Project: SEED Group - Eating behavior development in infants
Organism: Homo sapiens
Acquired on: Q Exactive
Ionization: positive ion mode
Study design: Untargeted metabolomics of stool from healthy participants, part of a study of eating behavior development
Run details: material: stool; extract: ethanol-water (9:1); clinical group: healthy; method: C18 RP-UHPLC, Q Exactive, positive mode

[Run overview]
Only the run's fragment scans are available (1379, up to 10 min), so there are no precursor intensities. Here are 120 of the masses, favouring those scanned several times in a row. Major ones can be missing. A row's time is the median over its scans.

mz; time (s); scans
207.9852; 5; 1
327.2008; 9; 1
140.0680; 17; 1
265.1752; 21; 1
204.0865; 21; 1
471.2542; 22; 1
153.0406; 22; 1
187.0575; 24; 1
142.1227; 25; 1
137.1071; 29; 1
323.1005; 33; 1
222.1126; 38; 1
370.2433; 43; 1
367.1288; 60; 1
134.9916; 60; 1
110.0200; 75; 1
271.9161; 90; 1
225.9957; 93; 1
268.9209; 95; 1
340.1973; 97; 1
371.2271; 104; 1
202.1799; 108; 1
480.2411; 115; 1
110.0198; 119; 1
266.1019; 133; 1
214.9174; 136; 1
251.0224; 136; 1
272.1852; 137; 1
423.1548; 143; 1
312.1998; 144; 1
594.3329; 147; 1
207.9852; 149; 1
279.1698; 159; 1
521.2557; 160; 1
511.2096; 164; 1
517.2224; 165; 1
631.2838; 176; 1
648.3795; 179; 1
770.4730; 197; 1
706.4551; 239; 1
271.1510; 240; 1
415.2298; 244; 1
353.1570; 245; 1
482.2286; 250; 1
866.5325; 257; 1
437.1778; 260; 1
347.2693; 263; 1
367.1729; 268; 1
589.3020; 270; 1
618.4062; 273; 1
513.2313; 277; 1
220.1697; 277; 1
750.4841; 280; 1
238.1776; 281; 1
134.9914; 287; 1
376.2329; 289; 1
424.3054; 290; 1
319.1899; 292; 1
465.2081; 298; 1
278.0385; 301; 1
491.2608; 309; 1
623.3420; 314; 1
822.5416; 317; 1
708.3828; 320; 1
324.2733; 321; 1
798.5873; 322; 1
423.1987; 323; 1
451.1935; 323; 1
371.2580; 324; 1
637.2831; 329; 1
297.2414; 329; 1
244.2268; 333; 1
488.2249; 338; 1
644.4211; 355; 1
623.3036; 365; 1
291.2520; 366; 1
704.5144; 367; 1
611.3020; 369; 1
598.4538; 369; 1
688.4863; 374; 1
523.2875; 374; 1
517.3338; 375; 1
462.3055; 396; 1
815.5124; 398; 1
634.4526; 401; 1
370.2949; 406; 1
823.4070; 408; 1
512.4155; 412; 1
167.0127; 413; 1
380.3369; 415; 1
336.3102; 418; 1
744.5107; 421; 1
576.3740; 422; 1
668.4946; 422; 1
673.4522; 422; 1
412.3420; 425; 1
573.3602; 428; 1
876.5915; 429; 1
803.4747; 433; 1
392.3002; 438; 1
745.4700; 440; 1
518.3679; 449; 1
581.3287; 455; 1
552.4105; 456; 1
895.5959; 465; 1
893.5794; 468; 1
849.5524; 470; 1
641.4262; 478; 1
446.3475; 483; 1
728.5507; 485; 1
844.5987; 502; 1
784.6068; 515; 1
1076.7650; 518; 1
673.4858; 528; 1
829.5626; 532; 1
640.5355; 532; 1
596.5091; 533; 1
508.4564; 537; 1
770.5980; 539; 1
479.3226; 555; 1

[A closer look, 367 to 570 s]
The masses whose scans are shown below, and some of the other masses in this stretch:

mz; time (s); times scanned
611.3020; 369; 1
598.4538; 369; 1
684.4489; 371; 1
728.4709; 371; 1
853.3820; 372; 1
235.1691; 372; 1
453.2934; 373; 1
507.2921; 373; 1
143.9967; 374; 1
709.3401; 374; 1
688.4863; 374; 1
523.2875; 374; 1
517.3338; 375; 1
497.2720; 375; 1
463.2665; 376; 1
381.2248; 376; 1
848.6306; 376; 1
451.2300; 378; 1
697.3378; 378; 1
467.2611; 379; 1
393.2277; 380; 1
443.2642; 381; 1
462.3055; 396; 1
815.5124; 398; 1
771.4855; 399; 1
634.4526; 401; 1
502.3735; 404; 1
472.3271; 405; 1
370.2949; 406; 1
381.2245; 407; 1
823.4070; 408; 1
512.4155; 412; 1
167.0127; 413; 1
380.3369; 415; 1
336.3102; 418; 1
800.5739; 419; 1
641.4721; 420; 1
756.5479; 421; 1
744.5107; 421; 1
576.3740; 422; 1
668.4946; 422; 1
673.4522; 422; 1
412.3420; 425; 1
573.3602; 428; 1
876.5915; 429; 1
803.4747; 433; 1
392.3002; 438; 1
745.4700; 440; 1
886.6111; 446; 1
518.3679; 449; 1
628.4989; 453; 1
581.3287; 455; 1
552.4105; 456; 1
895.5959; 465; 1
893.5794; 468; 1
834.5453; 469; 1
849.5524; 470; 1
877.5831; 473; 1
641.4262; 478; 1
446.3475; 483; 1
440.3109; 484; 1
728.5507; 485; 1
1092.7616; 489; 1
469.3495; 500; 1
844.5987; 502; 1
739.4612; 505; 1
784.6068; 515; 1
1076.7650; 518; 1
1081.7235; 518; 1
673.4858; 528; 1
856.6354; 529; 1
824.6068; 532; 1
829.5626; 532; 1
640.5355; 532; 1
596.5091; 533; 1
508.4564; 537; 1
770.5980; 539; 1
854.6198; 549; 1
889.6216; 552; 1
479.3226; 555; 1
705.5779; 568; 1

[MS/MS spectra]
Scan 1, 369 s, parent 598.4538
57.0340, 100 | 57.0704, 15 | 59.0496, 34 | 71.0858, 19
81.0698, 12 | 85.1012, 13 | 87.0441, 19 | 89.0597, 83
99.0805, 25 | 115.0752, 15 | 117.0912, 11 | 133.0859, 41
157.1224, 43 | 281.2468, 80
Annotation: C30H64NO10+; most likely C30H60O10 as [M+NH4]+. No structure assigned. (p = 0.81).
Peak assignments: 57.0340 = C3H5O+; 57.0704 = C4H9+; 59.0496 = C3H7O+; 71.0858 = C5H11+; 81.0698 = C6H9+; 85.1012 = C6H13+; 87.0441 = C4H7O2+; 89.0597 = C4H9O2+; 99.0805 = C6H11O+; 115.0752 = C6H11O2+; 117.0912 = C6H13O2+; 157.1224 = C9H17O2+; 281.2468 = C18H33O2+
Possible structures for C30H60O10 [M+NH4]+ (probability): C=CCOCC(C)OCC(C)OCC(C)OCC(C)OCC(C)OCC(C)OCC(C)OCC(C)OCC(C)O (in silico): 7%; C=CCOC(C)COC(C)COC(C)COC(C)COC(C)COC(C)COC(C)COC(C)COC(C)CO (in silico): 4%; something else: 89%

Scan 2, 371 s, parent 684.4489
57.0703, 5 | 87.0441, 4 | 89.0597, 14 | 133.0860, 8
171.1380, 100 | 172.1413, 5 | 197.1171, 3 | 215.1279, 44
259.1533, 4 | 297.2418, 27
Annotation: Fragments with one fitting formula: 171.1380 C10H19O2+, 89.0597 C4H9O2+, 57.0703 C4H9+. Formula candidates: C40H62NO8+, score 0.09. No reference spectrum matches.

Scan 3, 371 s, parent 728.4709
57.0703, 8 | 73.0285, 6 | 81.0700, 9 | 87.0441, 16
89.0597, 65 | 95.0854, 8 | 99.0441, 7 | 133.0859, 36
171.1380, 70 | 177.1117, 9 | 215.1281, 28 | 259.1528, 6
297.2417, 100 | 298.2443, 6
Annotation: Fragments with one fitting formula: 171.1380 C10H19O2+, 99.0441 C5H7O2+, 95.0854 C7H11+, 89.0597 C4H9O2+, 87.0441 C4H7O2+, 81.0700 C6H9+, 73.0285 C3H5O2+, 57.0703 C4H9+. Formula candidates: C35H71NO12P+, score 0.41; C42H66NO9+, score 0.12; C40H67NNaO9+, score 0.08. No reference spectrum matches.

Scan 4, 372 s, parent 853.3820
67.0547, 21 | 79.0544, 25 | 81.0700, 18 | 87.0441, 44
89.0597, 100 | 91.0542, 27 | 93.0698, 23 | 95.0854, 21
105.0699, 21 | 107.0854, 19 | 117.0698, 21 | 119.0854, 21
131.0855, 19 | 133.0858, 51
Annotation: Fragments with one fitting formula: 131.0855 C10H11+, 119.0854 C9H11+, 117.0698 C9H9+, 107.0854 C8H11+, 105.0699 C8H9+, 95.0854 C7H11+, 93.0698 C7H9+, 91.0542 C7H7+, 89.0597 C4H9O2+, 87.0441 C4H7O2+, 81.0700 C6H9+, 79.0544 C6H7+, 67.0547 C5H7+. No confident formula. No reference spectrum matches.

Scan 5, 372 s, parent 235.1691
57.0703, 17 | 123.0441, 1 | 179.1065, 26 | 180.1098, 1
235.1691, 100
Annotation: Likely 3,5-Ditert-butyl-4-hydroxybenzaldehyde, CC(C)(C)c1cc(C=O)cc(C(C)(C)C)c1O (C15H22O2, [M+H]+). (p = 0.88).
Peak assignments: 57.0703 = C4H9+; 123.0441 = C7H7O2+; 179.1065 = C11H15O2+ loss of C4H8; 235.1691 = C15H23O2+ (precursor)
Possible structures for C15H22O2 [M+H]+ (probability): 3,5-Ditert-butyl-4-hydroxybenzaldehyde, CC(C)(C)c1cc(C=O)cc(C(C)(C)C)c1O: 88%; 3,5-Di-tert-butylsalicylaldehyde, CC(C)(C)c1cc(C=O)c(O)c(C(C)(C)C)c1: 6%; something else: 6%

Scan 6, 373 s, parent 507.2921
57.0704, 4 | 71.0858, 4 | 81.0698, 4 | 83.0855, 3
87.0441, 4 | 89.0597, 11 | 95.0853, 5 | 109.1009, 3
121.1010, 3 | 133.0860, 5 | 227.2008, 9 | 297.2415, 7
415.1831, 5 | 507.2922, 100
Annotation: Ion formula probably C26H44NaO8+. A better scan would help confirm this. (p = 0.73).
Peak assignments: 57.0704 = C4H9+; 71.0858 = C5H11+; 81.0698 = C6H9+; 83.0855 = C6H11+; 87.0441 = C4H7O2+; 89.0597 = C4H9O2+; 95.0853 = C7H11+; 109.1009 = C8H13+; 121.1010 = C9H13+; 227.2008 = C14H27O2+; 297.2415 = C18H33O3+; 507.2922 = C26H44NaO8+ (precursor)

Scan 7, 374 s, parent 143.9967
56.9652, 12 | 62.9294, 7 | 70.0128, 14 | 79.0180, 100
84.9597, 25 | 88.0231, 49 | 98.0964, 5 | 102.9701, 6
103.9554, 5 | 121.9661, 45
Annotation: Reads as inorganic or metal-containing ion. A better scan would help confirm this. (p = 0.78)

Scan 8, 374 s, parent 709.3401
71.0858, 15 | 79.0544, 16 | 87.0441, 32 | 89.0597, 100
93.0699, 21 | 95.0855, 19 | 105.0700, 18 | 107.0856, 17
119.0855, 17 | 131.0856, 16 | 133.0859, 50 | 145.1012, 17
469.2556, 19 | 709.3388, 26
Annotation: Fragments with one fitting formula: 145.1012 C11H13+, 131.0856 C10H11+, 119.0855 C9H11+, 107.0856 C8H11+, 105.0700 C8H9+, 95.0855 C7H11+, 93.0699 C7H9+, 89.0597 C4H9O2+, 87.0441 C4H7O2+, 79.0544 C6H7+, 71.0858 C5H11+. No confident formula. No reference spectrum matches.

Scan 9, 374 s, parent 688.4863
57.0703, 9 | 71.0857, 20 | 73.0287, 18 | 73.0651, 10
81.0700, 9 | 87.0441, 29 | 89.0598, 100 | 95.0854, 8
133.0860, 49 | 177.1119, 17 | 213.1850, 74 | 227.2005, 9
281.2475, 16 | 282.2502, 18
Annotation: C33H70NO13+; most likely C33H66O13 as [M+NH4]+. No structure assigned. (p = 0.89).
Peak assignments: 57.0703 = C4H9+; 71.0857 = C5H11+; 73.0287 = C3H5O2+; 73.0651 = C4H9O+; 81.0700 = C6H9+; 87.0441 = C4H7O2+; 89.0598 = C4H9O2+; 95.0854 = C7H11+; 177.1119 = C8H17O4+; 213.1850 = C13H25O2+; 227.2005 = C14H27O2+; 281.2475 = C18H33O2+
Possible structures for C33H66O13 [M+NH4]+ (probability): CCCCCCCCCCC(=O)OCCOCCOCCOCCOCCOCCOCCOCCOCCOCCOCCO (in silico): 19%; something else: 81%

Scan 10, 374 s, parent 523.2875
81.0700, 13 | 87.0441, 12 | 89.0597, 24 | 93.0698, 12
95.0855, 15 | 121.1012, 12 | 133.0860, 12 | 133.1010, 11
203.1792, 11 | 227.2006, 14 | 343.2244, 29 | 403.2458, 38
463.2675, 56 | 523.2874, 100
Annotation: C26H44NaO9+; most likely C26H44O9 as [M+Na]+. No structure assigned. (p = 0.88).
Peak assignments: 81.0700 = C6H9+; 87.0441 = C4H7O2+; 89.0597 = C4H9O2+; 93.0698 = C7H9+; 95.0855 = C7H11+; 121.1012 = C9H13+; 203.1792 = C15H23+; 227.2006 = C14H27O2+; 343.2244 = C20H32NaO3+; 403.2458 = C22H36NaO5+; 463.2675 = C24H40NaO7+ loss of C2H4O2; 523.2874 = C26H44NaO9+ (precursor)

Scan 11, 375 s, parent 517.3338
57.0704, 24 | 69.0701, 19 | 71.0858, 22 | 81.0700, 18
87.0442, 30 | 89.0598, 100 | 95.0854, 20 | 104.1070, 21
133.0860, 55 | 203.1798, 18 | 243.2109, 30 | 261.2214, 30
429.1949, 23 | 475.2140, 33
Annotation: Fragments with one fitting formula: 104.1070 C5H14NO+, 95.0854 C7H11+, 89.0598 C4H9O2+, 87.0442 C4H7O2+, 81.0700 C6H9+, 71.0858 C5H11+, 69.0701 C5H9+, 57.0704 C4H9+. No confident formula. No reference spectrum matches.

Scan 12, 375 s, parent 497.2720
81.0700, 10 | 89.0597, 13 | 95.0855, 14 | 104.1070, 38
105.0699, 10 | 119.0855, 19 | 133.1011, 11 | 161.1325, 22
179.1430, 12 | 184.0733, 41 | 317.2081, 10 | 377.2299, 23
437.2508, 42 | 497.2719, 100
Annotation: Neutral losses: C2H4O2 to 437.2508, C6H12O6 to 317.2081. Fragments with one fitting formula: 161.1325 C12H17+, 119.0855 C9H11+, 105.0699 C8H9+, 104.1070 C5H14NO+, 95.0855 C7H11+, 89.0597 C4H9O2+, 81.0700 C6H9+. No confident formula. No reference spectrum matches.

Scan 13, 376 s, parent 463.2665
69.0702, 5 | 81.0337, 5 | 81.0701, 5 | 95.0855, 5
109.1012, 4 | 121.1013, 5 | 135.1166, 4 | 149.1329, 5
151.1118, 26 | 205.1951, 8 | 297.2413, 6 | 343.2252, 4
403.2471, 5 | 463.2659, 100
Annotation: Ion formula probably C24H40NaO7+. A better scan would help confirm this. (p = 0.74).
Peak assignments: 69.0702 = C5H9+; 81.0337 = C5H5O+; 81.0701 = C6H9+; 95.0855 = C7H11+; 109.1012 = C8H13+; 121.1013 = C9H13+; 135.1166 = C10H15+; 149.1329 = C11H17+; 151.1118 = C10H15O+; 205.1951 = C15H25+; 297.2413 = C18H33O3+; 403.2471 = C24H35O5+; 463.2659 = C24H40NaO7+ (precursor)

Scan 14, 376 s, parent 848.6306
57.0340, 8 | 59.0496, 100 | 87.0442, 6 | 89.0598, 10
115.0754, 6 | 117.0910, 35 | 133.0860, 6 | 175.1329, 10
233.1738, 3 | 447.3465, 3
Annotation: Likely CC(O)COC(C)COC(C)COC(C)COC(C)COC(C)COC(C)COC(C)COC(C)COC(C)COC(C)COC(C)COC(C)COC(C)CO (C42H86O15, [M+NH4]+). (p = 0.78).
Peak assignments: 57.0340 = C3H5O+; 59.0496 = C3H7O+; 87.0442 = C4H7O2+; 89.0598 = C4H9O2+; 115.0754 = C6H11O2+; 117.0910 = C6H13O2+; 175.1329 = C9H19O3+
Possible structures for C42H86O15 [M+NH4]+ (probability): CC(O)COC(C)COC(C)COC(C)COC(C)COC(C)COC(C)COC(C)COC(C)COC(C)COC(C)COC(C)COC(C)COC(C)CO: 78%; something else: 22%

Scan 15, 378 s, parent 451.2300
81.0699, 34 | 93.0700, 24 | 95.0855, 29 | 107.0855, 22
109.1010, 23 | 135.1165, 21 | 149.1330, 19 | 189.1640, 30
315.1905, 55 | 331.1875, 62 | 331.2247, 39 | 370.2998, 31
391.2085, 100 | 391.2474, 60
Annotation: Neutral losses: C2H4O2 to 391.2085. Fragments with one fitting formula: 149.1330 C11H17+, 135.1165 C10H15+, 109.1010 C8H13+, 107.0855 C8H11+, 95.0855 C7H11+, 93.0700 C7H9+, 81.0699 C6H9+. No confident formula. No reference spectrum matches.

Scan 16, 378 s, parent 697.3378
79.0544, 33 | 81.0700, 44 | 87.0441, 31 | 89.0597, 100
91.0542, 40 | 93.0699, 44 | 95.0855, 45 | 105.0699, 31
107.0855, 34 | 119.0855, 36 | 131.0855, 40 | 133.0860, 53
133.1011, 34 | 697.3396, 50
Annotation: Fragments with one fitting formula: 131.0855 C10H11+, 119.0855 C9H11+, 107.0855 C8H11+, 105.0699 C8H9+, 95.0855 C7H11+, 93.0699 C7H9+, 91.0542 C7H7+, 89.0597 C4H9O2+, 87.0441 C4H7O2+, 81.0700 C6H9+, 79.0544 C6H7+. Formula candidates: C30H53N2O16+, score 0.32. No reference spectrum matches.

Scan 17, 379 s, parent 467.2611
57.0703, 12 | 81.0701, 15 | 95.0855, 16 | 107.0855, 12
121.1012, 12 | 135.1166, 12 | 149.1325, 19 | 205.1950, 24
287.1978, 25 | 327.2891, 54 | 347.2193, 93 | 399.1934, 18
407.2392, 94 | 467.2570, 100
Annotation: Neutral losses: C2H4O2 to 407.2392, C6H12O6 to 287.1978. Fragments with one fitting formula: 149.1325 C11H17+, 135.1166 C10H15+, 121.1012 C9H13+, 107.0855 C8H11+, 95.0855 C7H11+, 81.0701 C6H9+, 57.0703 C4H9+. Formula candidates: C23H40NaO8+, score 0.21. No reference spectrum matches.

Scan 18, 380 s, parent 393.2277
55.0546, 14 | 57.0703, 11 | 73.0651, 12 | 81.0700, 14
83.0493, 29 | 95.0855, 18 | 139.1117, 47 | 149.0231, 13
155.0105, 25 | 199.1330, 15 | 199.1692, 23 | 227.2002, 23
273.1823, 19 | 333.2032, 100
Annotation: Fragments with one fitting formula: 139.1117 C9H15O+, 95.0855 C7H11+, 83.0493 C5H7O+, 81.0700 C6H9+, 73.0651 C4H9O+, 57.0703 C4H9+, 55.0546 C4H7+. No confident formula. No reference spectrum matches.

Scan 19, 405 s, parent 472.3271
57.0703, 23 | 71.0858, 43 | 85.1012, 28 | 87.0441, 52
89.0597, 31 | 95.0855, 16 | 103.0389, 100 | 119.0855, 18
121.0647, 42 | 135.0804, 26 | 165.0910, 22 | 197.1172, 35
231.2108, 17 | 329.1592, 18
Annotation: [M+NH4]+ of C25H42O7; a weak lead is CCCCCCCCCc1ccc(OCCOCCOCCOCCOCC(=O)O)cc1 or something close to it. (p = 0.52).
Peak assignments: 57.0703 = C4H9+; 71.0858 = C5H11+; 85.1012 = C6H13+; 87.0441 = C4H7O2+; 95.0855 = C7H11+; 103.0389 = C4H7O3+; 119.0855 = C9H11+; 121.0647 = C8H9O+; 135.0804 = C9H11O+; 165.0910 = C10H13O2+; 197.1172 = C11H17O3+; 231.2108 = C17H27+; 329.1592 = C16H25O7+
Possible structures for C25H42O7 [M+NH4]+ (probability): CCCCCCCCCc1ccc(OCCOCCOCCOCCOCC(=O)O)cc1: 21%; CCC(C)CCC(CC)c1ccc(OCCOCCOCCOCCOCC(=O)O)cc1: 9%; CCCCCCC(C)(C)c1ccc(OCCOCCOCCOCCOCC(=O)O)cc1 (in silico): 5%; something else: 65%

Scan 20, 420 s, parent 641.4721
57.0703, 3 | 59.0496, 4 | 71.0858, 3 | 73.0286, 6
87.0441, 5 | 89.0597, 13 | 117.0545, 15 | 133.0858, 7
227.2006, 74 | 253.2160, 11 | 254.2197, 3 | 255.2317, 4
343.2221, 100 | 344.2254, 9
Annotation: Formula candidates: C35H65N2O8+, score 0.64. Under C35H65N2O8+: fragment formulas: 343.2221 C17H31N2O5+, 255.2317 C16H31O2+, 253.2160 C16H29O2+, 227.2006 C14H27O2+, 117.0545 C5H9O3+, 87.0441 C4H7O2+, 73.0286 C3H5O2+. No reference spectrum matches.

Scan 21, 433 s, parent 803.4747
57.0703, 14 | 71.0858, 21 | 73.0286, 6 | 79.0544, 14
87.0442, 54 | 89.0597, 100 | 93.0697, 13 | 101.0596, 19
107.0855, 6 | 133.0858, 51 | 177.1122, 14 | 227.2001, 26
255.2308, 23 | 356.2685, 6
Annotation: Fragments with one fitting formula: 107.0855 C8H11+, 101.0596 C5H9O2+, 93.0697 C7H9+, 89.0597 C4H9O2+, 87.0442 C4H7O2+, 79.0544 C6H7+, 73.0286 C3H5O2+, 71.0858 C5H11+, 57.0703 C4H9+. No confident formula. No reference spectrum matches.

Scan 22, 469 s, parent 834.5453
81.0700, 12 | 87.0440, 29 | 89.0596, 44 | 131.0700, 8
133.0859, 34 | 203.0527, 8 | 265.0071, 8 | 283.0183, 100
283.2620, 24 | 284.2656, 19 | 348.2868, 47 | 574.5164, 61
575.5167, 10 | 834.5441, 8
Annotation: Fragments with one fitting formula: 131.0700 C6H11O3+, 89.0596 C4H9O2+, 87.0440 C4H7O2+, 81.0700 C6H9+. No confident formula. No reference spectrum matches.

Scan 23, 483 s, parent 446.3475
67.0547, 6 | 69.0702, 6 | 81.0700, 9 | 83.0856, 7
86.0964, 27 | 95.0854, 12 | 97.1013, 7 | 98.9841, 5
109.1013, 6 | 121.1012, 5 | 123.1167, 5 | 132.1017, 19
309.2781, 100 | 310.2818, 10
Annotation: Ion formula probably C24H48NO6+. (p = 0.75).
Peak assignments: 67.0547 = C5H7+; 69.0702 = C5H9+; 81.0700 = C6H9+; 83.0856 = C6H11+; 86.0964 = C5H12N+; 95.0854 = C7H11+; 97.1013 = C7H13+; 109.1013 = C8H13+; 121.1012 = C9H13+; 123.1167 = C9H15+; 132.1017 = C6H14NO2+; 309.2781 = C20H37O2+
Possible structures for C24H44O6 [M+NH4]+ (probability): Stearolac, CCCCCCCCCCCCCCCCCC(=O)OC(C)C(=O)OC(C)C(=O)O: 25%; something else: 75%

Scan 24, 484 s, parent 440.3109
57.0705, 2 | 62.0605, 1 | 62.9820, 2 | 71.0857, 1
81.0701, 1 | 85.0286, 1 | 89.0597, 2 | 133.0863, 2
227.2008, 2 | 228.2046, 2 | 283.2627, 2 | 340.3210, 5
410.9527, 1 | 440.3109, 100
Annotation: Fragments with one fitting formula: 89.0597 C4H9O2+, 85.0286 C4H5O2+, 81.0701 C6H9+, 71.0857 C5H11+, 62.0605 C2H8NO+, 57.0705 C4H9+. Formula candidates: C23H42N3O5+, score 0.28. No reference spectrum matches.

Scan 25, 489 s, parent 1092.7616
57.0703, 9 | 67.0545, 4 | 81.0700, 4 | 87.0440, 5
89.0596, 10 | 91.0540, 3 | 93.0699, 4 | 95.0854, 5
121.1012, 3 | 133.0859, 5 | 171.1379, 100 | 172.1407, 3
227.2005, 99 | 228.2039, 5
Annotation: Ion formula probably C54H110NO20+. (p = 0.67).
Peak assignments: 57.0703 = C4H9+; 67.0545 = C5H7+; 87.0440 = C4H7O2+; 89.0596 = C4H9O2+; 95.0854 = C7H11+; 171.1379 = C10H19O2+; 227.2005 = C14H27O2+
Possible structures for C54H106O20 [M+NH4]+ (probability): CCCCCCCCCCCC(=O)OCCOCCOCCOCCOCCOCCOCCOCCOCCOCCOCCOCCOCCOCCOCCOCCOCCOC(=O)CCCCCCC (in silico): 14%; CCCCCCCCCCCC(=O)OCCOCCOCCOCCOCCOCCOCCOCCOCCOCCOCCOCCOCCOCCOCCOCCOCCOC(=O)C(CC)CCCC (in silico): 3%; something else: 83%

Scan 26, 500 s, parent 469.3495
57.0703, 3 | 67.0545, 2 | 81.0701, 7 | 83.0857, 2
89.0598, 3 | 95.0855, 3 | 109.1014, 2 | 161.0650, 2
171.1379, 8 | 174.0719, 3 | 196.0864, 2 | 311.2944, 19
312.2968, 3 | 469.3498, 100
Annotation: Ion formula probably C27H49O6+.
Peak assignments: 57.0703 = C4H9+; 67.0545 = C5H7+; 81.0701 = C6H9+; 83.0857 = C6H11+; 95.0855 = C7H11+; 109.1014 = C8H13+; 171.1379 = C10H19O2+; 311.2944 = C20H39O2+; 469.3498 = C27H49O6+ (precursor)

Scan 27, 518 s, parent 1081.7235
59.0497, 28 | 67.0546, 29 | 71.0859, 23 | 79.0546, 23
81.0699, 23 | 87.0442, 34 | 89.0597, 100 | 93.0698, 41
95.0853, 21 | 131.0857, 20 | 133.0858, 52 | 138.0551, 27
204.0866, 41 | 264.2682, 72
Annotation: Fragments with one fitting formula: 138.0551 C7H8NO2+, 131.0857 C10H11+, 95.0853 C7H11+, 93.0698 C7H9+, 89.0597 C4H9O2+, 87.0442 C4H7O2+, 81.0699 C6H9+, 79.0546 C6H7+, 71.0859 C5H11+, 67.0546 C5H7+, 59.0497 C3H7O+. No confident formula. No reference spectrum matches.

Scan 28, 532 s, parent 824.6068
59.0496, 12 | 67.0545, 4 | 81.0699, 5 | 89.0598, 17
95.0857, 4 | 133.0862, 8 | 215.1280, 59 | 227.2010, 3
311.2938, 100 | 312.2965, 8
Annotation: Fragments with one fitting formula: 89.0598 C4H9O2+, 59.0496 C3H7O+. No confident formula. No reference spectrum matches.

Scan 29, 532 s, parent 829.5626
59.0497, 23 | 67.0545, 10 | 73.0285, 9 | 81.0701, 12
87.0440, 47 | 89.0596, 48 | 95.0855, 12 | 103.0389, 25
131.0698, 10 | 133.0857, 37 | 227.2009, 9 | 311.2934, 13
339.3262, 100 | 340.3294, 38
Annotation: Fragments with one fitting formula: 103.0389 C4H7O3+, 95.0855 C7H11+, 89.0596 C4H9O2+, 87.0440 C4H7O2+, 81.0701 C6H9+, 73.0285 C3H5O2+, 67.0545 C5H7+, 59.0497 C3H7O+. No confident formula. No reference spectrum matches.

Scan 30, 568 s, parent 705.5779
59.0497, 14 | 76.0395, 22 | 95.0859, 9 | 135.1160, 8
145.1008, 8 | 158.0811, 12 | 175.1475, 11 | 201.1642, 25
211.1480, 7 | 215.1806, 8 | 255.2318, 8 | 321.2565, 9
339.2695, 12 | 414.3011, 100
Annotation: C42H77N2O6+; most likely C42H73NO6 as [M+NH4]+. No structure assigned.

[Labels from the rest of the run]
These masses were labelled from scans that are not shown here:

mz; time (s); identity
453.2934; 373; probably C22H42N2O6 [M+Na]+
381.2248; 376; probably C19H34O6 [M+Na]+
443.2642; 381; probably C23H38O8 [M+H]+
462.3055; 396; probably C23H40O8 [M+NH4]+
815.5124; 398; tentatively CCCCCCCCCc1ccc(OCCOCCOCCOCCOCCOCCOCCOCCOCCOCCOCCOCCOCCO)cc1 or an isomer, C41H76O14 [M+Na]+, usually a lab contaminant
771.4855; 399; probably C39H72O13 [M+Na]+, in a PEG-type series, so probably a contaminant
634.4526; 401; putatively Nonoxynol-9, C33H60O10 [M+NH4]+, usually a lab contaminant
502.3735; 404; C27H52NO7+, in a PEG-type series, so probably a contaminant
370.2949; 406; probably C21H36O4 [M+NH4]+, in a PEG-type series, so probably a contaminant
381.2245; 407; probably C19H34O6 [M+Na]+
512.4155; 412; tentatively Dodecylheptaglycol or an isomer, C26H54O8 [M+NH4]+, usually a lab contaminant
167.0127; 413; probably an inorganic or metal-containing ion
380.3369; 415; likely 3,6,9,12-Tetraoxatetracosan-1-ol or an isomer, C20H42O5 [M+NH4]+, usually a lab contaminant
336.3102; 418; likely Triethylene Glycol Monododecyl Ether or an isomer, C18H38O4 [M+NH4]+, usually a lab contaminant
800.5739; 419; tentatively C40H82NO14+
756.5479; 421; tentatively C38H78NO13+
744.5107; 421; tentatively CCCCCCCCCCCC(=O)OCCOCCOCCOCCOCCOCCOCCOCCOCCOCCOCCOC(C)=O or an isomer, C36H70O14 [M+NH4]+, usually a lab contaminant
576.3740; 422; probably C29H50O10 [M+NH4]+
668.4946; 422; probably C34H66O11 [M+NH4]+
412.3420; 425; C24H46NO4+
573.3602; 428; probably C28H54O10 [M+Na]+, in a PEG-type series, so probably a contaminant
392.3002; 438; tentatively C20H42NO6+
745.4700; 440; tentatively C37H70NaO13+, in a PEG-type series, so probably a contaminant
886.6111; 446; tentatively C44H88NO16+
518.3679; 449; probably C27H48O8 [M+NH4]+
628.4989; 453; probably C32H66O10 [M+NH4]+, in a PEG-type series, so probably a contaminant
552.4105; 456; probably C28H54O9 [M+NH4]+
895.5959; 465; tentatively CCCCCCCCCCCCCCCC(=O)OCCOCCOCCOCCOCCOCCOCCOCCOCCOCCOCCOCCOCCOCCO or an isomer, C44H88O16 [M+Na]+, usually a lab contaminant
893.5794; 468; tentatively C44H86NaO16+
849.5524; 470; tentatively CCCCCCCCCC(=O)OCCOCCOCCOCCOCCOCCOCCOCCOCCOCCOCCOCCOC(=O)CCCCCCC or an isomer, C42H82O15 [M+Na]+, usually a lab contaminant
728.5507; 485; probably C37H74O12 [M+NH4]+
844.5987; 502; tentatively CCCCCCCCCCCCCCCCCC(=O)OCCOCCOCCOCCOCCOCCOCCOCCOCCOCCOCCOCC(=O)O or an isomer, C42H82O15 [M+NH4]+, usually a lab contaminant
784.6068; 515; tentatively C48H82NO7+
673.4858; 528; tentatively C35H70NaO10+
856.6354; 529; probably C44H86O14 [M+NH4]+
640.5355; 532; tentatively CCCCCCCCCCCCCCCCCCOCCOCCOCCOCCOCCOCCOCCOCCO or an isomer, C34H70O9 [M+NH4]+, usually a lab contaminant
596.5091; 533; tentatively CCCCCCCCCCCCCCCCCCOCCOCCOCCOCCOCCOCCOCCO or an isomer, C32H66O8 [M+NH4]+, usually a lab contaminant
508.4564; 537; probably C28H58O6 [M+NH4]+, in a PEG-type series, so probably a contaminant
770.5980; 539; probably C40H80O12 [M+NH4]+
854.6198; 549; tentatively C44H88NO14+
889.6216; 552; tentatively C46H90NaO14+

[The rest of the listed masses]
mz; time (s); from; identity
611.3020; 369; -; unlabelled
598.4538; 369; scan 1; probably C30H60O10 [M+NH4]+
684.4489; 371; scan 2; unlabelled
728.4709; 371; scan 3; unlabelled
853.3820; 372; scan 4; unlabelled
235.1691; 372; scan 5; likely 3,5-Ditert-butyl-4-hydroxybenzaldehyde, C15H22O2 [M+H]+, usually a lab contaminant
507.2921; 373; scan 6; tentatively C26H44NaO8+
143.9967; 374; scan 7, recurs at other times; probably an inorganic or metal-containing ion (perhaps background, or a peak's tail)
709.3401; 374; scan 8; unlabelled
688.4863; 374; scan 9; probably C33H66O13 [M+NH4]+
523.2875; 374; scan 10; probably C26H44O9 [M+Na]+
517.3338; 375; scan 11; unlabelled
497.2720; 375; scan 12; unlabelled
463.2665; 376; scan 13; tentatively C24H40NaO7+
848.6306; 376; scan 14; likely CC(O)COC(C)COC(C)COC(C)COC(C)COC(C)COC(C)COC(C)COC(C)COC(C)COC(C)COC(C)COC(C)COC(C)CO, C42H86O15 [M+NH4]+, usually a lab contaminant
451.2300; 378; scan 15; unlabelled
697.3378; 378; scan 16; unlabelled
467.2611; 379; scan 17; unlabelled
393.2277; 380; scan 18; unlabelled
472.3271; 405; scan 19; tentatively CCCCCCCCCc1ccc(OCCOCCOCCOCCOCC(=O)O)cc1 or an isomer, C25H42O7 [M+NH4]+, usually a lab contaminant
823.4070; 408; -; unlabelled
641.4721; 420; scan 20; unlabelled
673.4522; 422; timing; probably [M+Na]+ of the molecule that gives 668.4946 (C34H66O11)
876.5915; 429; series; probably an ethoxylated polymer, one of a series with steps of C2H4O
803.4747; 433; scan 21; unlabelled
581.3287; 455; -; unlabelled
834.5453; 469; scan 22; unlabelled
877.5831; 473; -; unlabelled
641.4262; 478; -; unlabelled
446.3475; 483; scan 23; tentatively C24H48NO6+
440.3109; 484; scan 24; unlabelled
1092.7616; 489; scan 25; tentatively C54H110NO20+
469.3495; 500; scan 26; tentatively C27H49O6+
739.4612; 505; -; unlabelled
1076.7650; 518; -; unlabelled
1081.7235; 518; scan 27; unlabelled
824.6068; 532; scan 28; unlabelled
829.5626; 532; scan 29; unlabelled
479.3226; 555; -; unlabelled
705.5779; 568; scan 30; probably C42H73NO6 [M+NH4]+

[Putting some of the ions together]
- At 422 s, 2 masses probably come from one molecule, C34H66O11: 668.4946 [M+NH4]+ and 673.4522 [M+Na]+.